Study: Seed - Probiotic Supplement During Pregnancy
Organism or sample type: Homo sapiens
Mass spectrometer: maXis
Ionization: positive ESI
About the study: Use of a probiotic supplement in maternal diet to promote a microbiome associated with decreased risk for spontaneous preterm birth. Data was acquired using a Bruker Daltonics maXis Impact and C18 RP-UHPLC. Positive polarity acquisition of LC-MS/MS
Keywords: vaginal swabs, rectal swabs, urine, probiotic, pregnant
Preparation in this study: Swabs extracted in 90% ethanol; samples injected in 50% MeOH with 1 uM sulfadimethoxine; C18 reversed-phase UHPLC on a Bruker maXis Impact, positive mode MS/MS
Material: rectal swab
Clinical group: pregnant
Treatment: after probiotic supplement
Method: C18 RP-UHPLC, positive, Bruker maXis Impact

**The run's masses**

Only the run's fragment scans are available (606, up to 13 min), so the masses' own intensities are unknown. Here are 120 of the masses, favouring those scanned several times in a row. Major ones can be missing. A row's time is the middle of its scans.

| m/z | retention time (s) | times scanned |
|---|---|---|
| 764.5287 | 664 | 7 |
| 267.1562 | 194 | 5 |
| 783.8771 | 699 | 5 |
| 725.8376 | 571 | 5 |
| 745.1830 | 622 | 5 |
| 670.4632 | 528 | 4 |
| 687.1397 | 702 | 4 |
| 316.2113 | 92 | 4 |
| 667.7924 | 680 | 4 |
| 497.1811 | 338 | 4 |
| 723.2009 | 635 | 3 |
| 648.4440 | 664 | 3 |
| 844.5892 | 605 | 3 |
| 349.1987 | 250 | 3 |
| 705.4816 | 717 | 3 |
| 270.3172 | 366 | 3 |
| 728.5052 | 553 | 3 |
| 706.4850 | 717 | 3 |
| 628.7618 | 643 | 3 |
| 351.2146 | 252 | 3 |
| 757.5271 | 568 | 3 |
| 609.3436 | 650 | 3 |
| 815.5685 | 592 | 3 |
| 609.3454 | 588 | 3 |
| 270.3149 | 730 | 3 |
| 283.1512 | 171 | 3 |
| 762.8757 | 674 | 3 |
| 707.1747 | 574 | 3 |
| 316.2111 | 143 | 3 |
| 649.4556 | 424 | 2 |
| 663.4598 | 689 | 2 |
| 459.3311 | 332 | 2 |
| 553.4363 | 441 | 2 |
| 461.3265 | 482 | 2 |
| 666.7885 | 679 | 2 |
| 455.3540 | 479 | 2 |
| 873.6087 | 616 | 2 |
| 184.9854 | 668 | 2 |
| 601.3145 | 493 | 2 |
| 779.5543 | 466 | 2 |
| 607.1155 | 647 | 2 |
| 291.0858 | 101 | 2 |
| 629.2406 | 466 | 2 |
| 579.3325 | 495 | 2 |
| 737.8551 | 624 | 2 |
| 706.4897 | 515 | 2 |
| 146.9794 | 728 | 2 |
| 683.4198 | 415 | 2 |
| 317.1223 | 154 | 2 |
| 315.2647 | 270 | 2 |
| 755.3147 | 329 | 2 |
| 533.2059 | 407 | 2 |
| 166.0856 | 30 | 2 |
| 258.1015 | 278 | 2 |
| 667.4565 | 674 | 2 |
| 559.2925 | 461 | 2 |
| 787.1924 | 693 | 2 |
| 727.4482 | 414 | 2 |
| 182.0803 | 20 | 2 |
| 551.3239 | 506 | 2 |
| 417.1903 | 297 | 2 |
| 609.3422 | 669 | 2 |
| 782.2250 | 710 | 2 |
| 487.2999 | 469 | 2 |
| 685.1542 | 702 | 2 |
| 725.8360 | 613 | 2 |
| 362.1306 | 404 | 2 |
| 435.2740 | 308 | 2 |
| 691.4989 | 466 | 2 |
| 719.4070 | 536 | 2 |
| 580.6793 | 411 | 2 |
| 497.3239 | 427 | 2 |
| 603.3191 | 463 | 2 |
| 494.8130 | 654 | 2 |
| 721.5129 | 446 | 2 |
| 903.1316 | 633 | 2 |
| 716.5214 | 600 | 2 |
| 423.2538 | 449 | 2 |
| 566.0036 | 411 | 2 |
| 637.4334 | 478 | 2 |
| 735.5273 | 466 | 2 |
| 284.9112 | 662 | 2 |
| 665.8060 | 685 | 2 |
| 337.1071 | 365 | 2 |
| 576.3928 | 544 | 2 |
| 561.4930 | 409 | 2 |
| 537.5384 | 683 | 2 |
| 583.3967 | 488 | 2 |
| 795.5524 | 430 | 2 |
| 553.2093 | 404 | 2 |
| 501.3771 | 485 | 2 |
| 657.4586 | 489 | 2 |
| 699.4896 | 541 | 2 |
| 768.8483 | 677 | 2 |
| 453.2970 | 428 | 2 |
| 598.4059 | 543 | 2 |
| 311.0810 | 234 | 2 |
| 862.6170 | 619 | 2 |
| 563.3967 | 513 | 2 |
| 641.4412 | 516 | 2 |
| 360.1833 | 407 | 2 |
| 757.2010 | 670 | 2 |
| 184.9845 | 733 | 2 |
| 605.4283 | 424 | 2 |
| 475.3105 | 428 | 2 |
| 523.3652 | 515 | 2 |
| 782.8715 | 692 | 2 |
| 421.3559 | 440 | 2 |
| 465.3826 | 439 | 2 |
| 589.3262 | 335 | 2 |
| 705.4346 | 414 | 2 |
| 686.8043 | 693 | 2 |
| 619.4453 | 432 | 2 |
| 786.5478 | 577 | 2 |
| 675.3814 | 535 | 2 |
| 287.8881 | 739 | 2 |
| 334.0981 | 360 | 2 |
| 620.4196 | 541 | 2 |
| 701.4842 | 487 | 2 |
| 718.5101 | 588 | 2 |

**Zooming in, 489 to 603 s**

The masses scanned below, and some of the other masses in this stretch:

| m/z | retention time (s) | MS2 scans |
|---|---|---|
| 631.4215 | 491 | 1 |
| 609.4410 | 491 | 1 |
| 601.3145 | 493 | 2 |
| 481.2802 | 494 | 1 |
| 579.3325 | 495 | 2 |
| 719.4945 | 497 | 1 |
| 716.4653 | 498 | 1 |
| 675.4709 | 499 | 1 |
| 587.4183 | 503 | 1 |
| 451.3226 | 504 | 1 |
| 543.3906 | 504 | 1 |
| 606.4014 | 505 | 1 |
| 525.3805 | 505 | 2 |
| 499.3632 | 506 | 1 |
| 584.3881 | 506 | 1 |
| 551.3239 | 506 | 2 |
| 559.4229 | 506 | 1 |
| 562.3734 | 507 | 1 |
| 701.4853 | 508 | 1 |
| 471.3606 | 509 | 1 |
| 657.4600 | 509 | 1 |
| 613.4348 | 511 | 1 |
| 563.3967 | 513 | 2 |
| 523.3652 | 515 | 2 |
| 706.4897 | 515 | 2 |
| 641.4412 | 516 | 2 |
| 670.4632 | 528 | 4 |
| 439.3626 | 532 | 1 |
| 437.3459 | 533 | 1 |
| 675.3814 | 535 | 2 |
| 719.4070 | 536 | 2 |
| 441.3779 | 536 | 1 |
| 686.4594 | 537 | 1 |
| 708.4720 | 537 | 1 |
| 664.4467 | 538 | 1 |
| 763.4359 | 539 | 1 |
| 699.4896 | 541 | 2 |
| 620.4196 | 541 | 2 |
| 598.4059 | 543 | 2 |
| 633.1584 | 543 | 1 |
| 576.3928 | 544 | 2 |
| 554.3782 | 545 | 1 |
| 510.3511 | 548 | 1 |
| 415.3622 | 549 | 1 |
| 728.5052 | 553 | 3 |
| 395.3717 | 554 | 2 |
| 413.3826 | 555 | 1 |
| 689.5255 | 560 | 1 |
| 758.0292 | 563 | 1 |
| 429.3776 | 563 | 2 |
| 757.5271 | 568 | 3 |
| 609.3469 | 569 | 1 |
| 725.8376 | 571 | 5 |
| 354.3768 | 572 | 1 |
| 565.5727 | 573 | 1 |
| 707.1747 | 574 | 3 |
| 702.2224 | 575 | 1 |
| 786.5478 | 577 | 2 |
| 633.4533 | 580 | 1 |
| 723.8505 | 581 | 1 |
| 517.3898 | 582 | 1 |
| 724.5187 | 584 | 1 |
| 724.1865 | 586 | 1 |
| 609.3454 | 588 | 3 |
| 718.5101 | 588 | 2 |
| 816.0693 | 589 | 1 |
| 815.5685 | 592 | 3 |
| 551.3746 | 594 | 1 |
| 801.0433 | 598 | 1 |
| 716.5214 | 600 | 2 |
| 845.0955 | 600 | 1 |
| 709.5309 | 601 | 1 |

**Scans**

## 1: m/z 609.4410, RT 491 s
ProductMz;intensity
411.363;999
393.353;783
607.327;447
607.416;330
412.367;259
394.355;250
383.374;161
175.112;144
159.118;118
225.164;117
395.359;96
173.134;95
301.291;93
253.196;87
Fragment formulas: 411.363 C29H47O+, 225.164 C17H21+, 175.112 C12H15O+, 159.118 C12H15+. Tentative composition C35H61O8+.

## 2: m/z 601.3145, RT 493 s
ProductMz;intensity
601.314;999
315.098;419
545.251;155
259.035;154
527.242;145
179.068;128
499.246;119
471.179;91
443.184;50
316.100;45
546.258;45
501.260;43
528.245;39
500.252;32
Precursor loses C4H8 to 545.251. Ion C28H51NaO10P+, likely [M+Na]+ of C28H51O10P; structure open. This scan alone may not settle the call.

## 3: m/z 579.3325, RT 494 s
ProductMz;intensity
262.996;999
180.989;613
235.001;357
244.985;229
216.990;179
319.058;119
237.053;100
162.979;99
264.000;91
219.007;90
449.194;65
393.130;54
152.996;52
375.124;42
Comes out with scan 2, and together they fit one molecule, C28H51O10P, as [M+Na]+ there and [M+H]+ here. That would make the ion C28H52O10P+.
Ranked candidates for C28H51O10P [M+H]+: CCCCOC(=O)CC(C(=O)OCCCC)P(=O)(OCCCC)C(CC(=O)OCCCC)C(=O)OCCCC (in silico) (0.13) | not listed (0.87)

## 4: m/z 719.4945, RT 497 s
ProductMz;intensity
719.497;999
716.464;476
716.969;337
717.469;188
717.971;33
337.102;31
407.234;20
Tentative composition C36H72NaO12+.

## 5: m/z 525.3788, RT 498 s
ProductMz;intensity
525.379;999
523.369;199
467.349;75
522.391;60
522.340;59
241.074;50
Tentative composition C28H54NaO7+. This scan alone may not settle the call.

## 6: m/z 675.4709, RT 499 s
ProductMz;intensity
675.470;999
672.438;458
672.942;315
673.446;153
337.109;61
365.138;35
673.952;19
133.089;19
Tentative composition C34H68NaO11+.

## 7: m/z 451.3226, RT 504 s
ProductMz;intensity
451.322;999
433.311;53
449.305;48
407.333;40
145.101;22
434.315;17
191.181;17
Precursor loses H2O to 433.311, CO2 to 407.333. Tentative composition C30H43O3+.

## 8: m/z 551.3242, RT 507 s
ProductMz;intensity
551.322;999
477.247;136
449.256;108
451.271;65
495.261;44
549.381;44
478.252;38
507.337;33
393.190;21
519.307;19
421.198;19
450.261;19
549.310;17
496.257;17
Precursor loses CO2 to 507.337, C4H8 to 495.261.

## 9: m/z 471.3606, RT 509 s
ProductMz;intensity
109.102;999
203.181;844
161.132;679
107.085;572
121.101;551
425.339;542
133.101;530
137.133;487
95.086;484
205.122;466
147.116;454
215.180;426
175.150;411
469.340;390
Fragments with one fitting formula: 109.102 C8H13+. Ranked ion formulas (unconfirmed): C29H47N2O3+, score 0.12.

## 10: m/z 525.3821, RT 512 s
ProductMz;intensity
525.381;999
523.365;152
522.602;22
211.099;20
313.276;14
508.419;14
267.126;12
Tentative composition C28H54NaO7+. This scan alone may not settle the call.

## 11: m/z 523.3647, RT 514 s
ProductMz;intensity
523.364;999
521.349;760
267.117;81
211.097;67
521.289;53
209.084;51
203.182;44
Tentative composition C28H52NaO7+. This scan alone may not settle the call.

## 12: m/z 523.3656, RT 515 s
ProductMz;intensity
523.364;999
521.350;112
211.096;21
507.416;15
Tentative composition C28H52NaO7+. This scan alone may not settle the call.

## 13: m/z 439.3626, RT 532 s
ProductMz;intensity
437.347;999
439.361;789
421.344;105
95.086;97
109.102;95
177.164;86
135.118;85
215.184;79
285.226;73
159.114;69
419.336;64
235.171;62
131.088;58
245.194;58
Assigned ions: 421.344 C30H45O+, 235.171 C15H23O2+, 177.164 C13H21+, 135.118 C10H15+, 109.102 C8H13+, 95.086 C7H11+. Ion C30H47O2+, likely [M+H]+ of C30H46O2; structure open.

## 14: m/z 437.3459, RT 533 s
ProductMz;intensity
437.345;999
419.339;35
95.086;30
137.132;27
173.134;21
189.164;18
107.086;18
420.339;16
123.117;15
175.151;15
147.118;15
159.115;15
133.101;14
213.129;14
Tentative composition C30H45O2+.

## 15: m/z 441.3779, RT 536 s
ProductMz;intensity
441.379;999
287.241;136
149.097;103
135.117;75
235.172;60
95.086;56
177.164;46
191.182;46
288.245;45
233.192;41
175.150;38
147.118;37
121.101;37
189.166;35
[M+H]+ of C30H48O2, probably 11-oxo-alpha-amyrin, CC1CCC2(C)CCC3(C)C(=CC(=O)C4C5(C)CCC(O)C(C)(C)C5CCC43C)C2C1C. Likely class: Prenol lipids.
Ranked candidates for C30H48O2 [M+H]+: 11-oxo-alpha-amyrin, CC1CCC2(C)CCC3(C)C(=CC(=O)C4C5(C)CCC(O)C(C)(C)C5CCC43C)C2C1C (0.71) | 11-oxo-beta-amyrin, CC1(C)CCC2(C)CCC3(C)C(=CC(=O)C4C5(C)CCC(O)C(C)(C)C5CCC43C)C2C1 (0.16) | not listed (0.13)

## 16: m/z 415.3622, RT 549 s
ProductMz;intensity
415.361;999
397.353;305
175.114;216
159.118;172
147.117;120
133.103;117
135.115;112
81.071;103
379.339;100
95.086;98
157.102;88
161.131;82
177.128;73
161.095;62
Precursor loses H2O to 397.353, 2 H2O to 379.339. Tentative composition C28H47O2+. This scan alone may not settle the call.
Ranked candidates for C28H46O2 [M+H]+: CC(C)=C(C)CCC(C)C1C(O)CC2C3CC=C4CC(O)CCC4(C)C3CCC21C (0.05) | CC(C)C(C)C(O)CC(C)C1CCC2C3=CC=C4CC(O)CCC4(C)C3CCC21C (0.04) | C=C(CCC(C)C1CCC2C3=C(CCC21C)C1(C)CCC(O)CC1C(O)C3)C(C)C (0.04) | not listed (0.87)

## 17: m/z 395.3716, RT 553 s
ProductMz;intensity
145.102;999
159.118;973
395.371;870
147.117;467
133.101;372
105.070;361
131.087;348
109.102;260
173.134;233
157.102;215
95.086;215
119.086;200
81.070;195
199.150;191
Tentative composition C29H47+. Likely class: Steroids and steroid derivatives. This scan alone may not settle the call.
Ranked candidates: Ikshusterol, CCC(CCC(C)C1CCC2C3C(O)C=C4CC(O)CCC4(C)C3CCC12C)C(C)C as [M+H-2H2O]+ (0.15) | Stigmast-4-ene-3,6-diol, CCC(CCC(C)C1CCC2C3CC(O)C4=CC(O)CCC4(C)C3CCC12C)C(C)C as [M+H-2H2O]+ (0.04) | CCC(CCC(C)C1CCC2C3C=CC4=CC=CCC4(C)C3CCC12C)C(C)C as [M+H]+ (0.03) | not listed (0.78)

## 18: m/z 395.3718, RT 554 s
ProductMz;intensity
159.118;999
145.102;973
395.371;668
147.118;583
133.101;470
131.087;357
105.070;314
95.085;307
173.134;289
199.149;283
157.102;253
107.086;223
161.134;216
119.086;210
Tentative composition C29H47+. Likely class: Steroids and steroid derivatives. This scan alone may not settle the call.
Ranked candidates: Ikshusterol, CCC(CCC(C)C1CCC2C3C(O)C=C4CC(O)CCC4(C)C3CCC12C)C(C)C as [M+H-2H2O]+ (0.15) | Stigmast-4-ene-3,6-diol, CCC(CCC(C)C1CCC2C3CC(O)C4=CC(O)CCC4(C)C3CCC12C)C(C)C as [M+H-2H2O]+ (0.04) | CCC(CCC(C)C1CCC2C3C=CC4=CC=CCC4(C)C3CCC12C)C(C)C as [M+H]+ (0.03) | not listed (0.78)

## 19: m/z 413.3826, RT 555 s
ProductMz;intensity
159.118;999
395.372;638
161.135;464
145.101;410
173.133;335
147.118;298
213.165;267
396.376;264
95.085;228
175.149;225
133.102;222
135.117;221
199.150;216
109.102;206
Fragment formulas: 395.372 C29H47+, 173.133 C13H17+, 159.118 C12H15+, 145.101 C11H13+. Composition C29H49O+; not identified further.

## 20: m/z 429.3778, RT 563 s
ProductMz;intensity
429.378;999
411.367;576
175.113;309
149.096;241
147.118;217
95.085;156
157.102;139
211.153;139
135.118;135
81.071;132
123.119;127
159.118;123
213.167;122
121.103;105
Precursor loses H2O to 411.367. Ion C29H49O2+, likely [M+H]+ of C29H48O2; structure open. This scan alone may not settle the call.
Ranked candidates for C29H48O2 [M+H]+: CCC(CCC(C)C1CCC2C3C(=O)C=C4CC(O)CCC4(C)C3CCC12C)C(C)C (0.25) | 6alpha-hydroxystigmast-4-en-3-one, CCC(CCC(C)C1CCC2C3CC(O)C4=CC(=O)CCC4(C)C3CCC12C)C(C)C (0.14) | CCC(CCC(C)C1CCC2C3C(C=O)=C4CC(O)CCC4(C)C3CCC12C)C(C)C (0.08) | not listed (0.53)

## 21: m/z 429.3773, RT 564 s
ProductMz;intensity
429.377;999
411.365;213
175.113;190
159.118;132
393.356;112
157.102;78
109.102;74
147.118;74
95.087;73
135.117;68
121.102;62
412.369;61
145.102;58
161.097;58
Precursor loses H2O to 411.365, 2 H2O to 393.356. Assigned ions: 411.365 C29H47O+, 175.113 C12H15O+. Tentatively CCC(CCC(C)C1CCC2C3C(=O)C=C4CC(O)CCC4(C)C3CCC12C)C(C)C or a related isomer (C29H48O2, [M+H]+). Likely class: Steroids and steroid derivatives.
Ranked candidates for C29H48O2 [M+H]+: CCC(CCC(C)C1CCC2C3C(=O)C=C4CC(O)CCC4(C)C3CCC12C)C(C)C (0.24) | 6alpha-hydroxystigmast-4-en-3-one, CCC(CCC(C)C1CCC2C3CC(O)C4=CC(=O)CCC4(C)C3CCC12C)C(C)C (0.10) | CCC(CCC(C)C1CCC2C3C(C=O)=C4CC(O)CCC4(C)C3CCC12C)C(C)C (0.05) | not listed (0.61)

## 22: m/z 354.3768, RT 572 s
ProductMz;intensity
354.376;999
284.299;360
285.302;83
Ion C23H48NO+, likely [M+H]+ of C23H47NO; structure open. This scan alone may not settle the call.
Ranked candidates for C23H47NO [M+H]+: amylamine-C18:0, CCCCCCCCCCCCCCCCCC(=O)NCCCCC (0.14) | N-(3-methylbutyl)octadecanamide, CCCCCCCCCCCCCCCCCC(=O)NCCC(C)C (0.04) | not listed (0.82)

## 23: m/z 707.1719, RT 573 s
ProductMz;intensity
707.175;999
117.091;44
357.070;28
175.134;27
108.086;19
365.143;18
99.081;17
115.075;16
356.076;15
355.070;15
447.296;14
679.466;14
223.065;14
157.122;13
Reads as siloxane background ion. This scan alone may not settle the call.

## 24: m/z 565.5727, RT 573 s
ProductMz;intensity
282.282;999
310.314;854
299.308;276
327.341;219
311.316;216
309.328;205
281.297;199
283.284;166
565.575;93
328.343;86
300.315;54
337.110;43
Tentatively N-[2-(hexadecanoylamino)ethyl]octadecanamide, CCCCCCCCCCCCCCCCCC(=O)NCCNC(=O)CCCCCCCCCCCCCCC or a related isomer (C36H72N2O2, [M+H]+). This scan alone may not settle the call.

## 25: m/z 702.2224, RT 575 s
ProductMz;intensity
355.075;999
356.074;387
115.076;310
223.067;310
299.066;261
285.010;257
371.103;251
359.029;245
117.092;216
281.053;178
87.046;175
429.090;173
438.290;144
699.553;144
Reads as siloxane background ion. This scan alone may not settle the call.

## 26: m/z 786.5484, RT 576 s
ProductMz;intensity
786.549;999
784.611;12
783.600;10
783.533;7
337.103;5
Tentative composition C44H78NNaO7P+. Another ion of the same compound would help confirm this.

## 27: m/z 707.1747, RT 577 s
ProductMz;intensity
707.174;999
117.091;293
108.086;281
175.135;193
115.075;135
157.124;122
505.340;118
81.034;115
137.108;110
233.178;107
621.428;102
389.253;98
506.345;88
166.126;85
Reads as siloxane background ion. This scan alone may not settle the call.

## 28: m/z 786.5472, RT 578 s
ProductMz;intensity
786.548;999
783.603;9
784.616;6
Tentative composition C44H78NNaO7P+. Another ion of the same compound would help confirm this.

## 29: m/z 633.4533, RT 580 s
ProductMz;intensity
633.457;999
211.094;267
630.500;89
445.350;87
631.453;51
Ion C39H62NaO5+, likely [M+Na]+ of C39H62O5; structure open. Another ion of the same compound would help confirm this.

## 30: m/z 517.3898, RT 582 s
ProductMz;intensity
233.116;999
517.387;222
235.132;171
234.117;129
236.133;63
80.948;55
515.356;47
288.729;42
Ion C30H54NaO5+, likely [M+Na]+ of C30H54O5; structure open. This scan alone may not settle the call.

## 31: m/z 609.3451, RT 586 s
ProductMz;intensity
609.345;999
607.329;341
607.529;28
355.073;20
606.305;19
Tentative composition C34H50NaO8+.

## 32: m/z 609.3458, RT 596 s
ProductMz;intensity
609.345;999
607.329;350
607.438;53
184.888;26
Tentative composition C34H50NaO8+. This scan alone may not settle the call.

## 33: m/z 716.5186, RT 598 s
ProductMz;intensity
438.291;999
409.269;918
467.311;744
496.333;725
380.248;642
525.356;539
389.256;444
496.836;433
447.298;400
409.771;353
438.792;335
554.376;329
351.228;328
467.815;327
Tentative composition C35H74NO13+. This spectrum alone may not be enough to confirm it.

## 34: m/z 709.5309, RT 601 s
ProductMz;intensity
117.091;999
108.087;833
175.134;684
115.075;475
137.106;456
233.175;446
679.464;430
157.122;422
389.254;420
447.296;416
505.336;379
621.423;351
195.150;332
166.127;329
Unknown.

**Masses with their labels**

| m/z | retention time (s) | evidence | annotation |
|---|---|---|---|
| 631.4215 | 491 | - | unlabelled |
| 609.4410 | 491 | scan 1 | tentatively C35H61O8+ |
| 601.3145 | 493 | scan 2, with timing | probably [M+Na]+ of the molecule that gives 579.3325 (C28H51O10P) |
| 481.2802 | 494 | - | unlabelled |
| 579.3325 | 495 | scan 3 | probably C28H51O10P [M+H]+ |
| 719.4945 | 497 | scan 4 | tentatively C36H72NaO12+ |
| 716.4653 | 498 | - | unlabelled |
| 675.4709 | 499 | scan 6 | tentatively C34H68NaO11+ |
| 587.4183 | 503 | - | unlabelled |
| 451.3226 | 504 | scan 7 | tentatively C30H43O3+ |
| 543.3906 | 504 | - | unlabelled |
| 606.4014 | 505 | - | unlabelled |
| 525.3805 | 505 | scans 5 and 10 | tentatively C28H54NaO7+ |
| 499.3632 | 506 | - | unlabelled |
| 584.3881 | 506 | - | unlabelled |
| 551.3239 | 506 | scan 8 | unlabelled |
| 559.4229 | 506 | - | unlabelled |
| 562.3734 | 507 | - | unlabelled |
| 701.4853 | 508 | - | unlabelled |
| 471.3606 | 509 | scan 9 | unlabelled |
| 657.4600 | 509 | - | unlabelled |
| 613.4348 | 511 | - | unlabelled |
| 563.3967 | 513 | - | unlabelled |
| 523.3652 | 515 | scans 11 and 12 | tentatively C28H52NaO7+ |
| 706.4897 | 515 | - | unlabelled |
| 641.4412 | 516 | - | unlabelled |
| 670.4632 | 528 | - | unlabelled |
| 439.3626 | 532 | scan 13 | probably C30H46O2 [M+H]+ |
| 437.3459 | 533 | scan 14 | tentatively C30H45O2+ |
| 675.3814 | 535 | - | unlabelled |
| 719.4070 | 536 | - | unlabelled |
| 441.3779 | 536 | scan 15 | likely 11-oxo-alpha-amyrin, C30H48O2 [M+H]+ |
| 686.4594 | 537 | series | probably a PEG-type polymer or detergent, in a series 44.026 Da apart in neutral mass |
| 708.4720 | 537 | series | probably a PEG-type polymer or detergent, in a series 44.026 Da apart in neutral mass |
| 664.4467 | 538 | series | probably a PEG-type polymer or detergent, in a series 44.026 Da apart in neutral mass |
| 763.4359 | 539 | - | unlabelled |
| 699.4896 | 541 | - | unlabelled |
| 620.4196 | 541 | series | probably a PEG-type polymer or detergent, in a series 44.026 Da apart in neutral mass |
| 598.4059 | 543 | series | probably a PEG-type polymer or detergent, in a series 44.026 Da apart in neutral mass |
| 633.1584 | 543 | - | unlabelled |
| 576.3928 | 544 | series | probably a PEG-type polymer or detergent, in a series 44.026 Da apart in neutral mass |
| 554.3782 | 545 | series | probably a PEG-type polymer or detergent, in a series 44.026 Da apart in neutral mass |
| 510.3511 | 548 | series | probably a PEG-type polymer or detergent, in a series 44.026 Da apart in neutral mass |
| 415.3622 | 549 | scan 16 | tentatively C28H47O2+ |
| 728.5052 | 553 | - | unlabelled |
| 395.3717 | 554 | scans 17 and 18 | tentatively C29H47+ |
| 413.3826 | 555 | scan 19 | C29H49O+ |
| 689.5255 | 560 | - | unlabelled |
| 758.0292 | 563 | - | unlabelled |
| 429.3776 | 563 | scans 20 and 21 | tentatively CCC(CCC(C)C1CCC2C3C(=O)C=C4CC(O)CCC4(C)C3CCC12C)C(C)C or an isomer, C29H48O2 [M+H]+ |
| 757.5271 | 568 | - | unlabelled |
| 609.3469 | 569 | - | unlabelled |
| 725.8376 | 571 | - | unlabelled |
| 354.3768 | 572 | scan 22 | probably C23H47NO [M+H]+ |
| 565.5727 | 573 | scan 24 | tentatively N-[2-(hexadecanoylamino)ethyl]octadecanamide or an isomer, C36H72N2O2 [M+H]+, usually a lab contaminant |
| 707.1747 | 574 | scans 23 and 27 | probably a siloxane background ion |
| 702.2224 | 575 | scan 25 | probably a siloxane background ion |
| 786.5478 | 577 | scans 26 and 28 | tentatively C44H78NNaO7P+ |
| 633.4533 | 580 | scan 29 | probably C39H62O5 [M+Na]+ |
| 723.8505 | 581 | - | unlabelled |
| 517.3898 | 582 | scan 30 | probably C30H54O5 [M+Na]+ |
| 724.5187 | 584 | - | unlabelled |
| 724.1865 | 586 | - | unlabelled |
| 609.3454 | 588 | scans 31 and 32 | tentatively C34H50NaO8+ |
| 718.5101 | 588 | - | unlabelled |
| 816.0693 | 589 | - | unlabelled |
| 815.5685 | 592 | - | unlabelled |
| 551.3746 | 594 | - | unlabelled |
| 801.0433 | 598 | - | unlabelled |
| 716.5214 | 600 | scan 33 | tentatively C35H74NO13+ |
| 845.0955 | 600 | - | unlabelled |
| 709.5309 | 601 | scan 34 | unlabelled |

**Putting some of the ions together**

- At 495 s, 2 masses probably come from one molecule, C28H51O10P: 579.3325 [M+H]+ and 601.3145 [M+Na]+.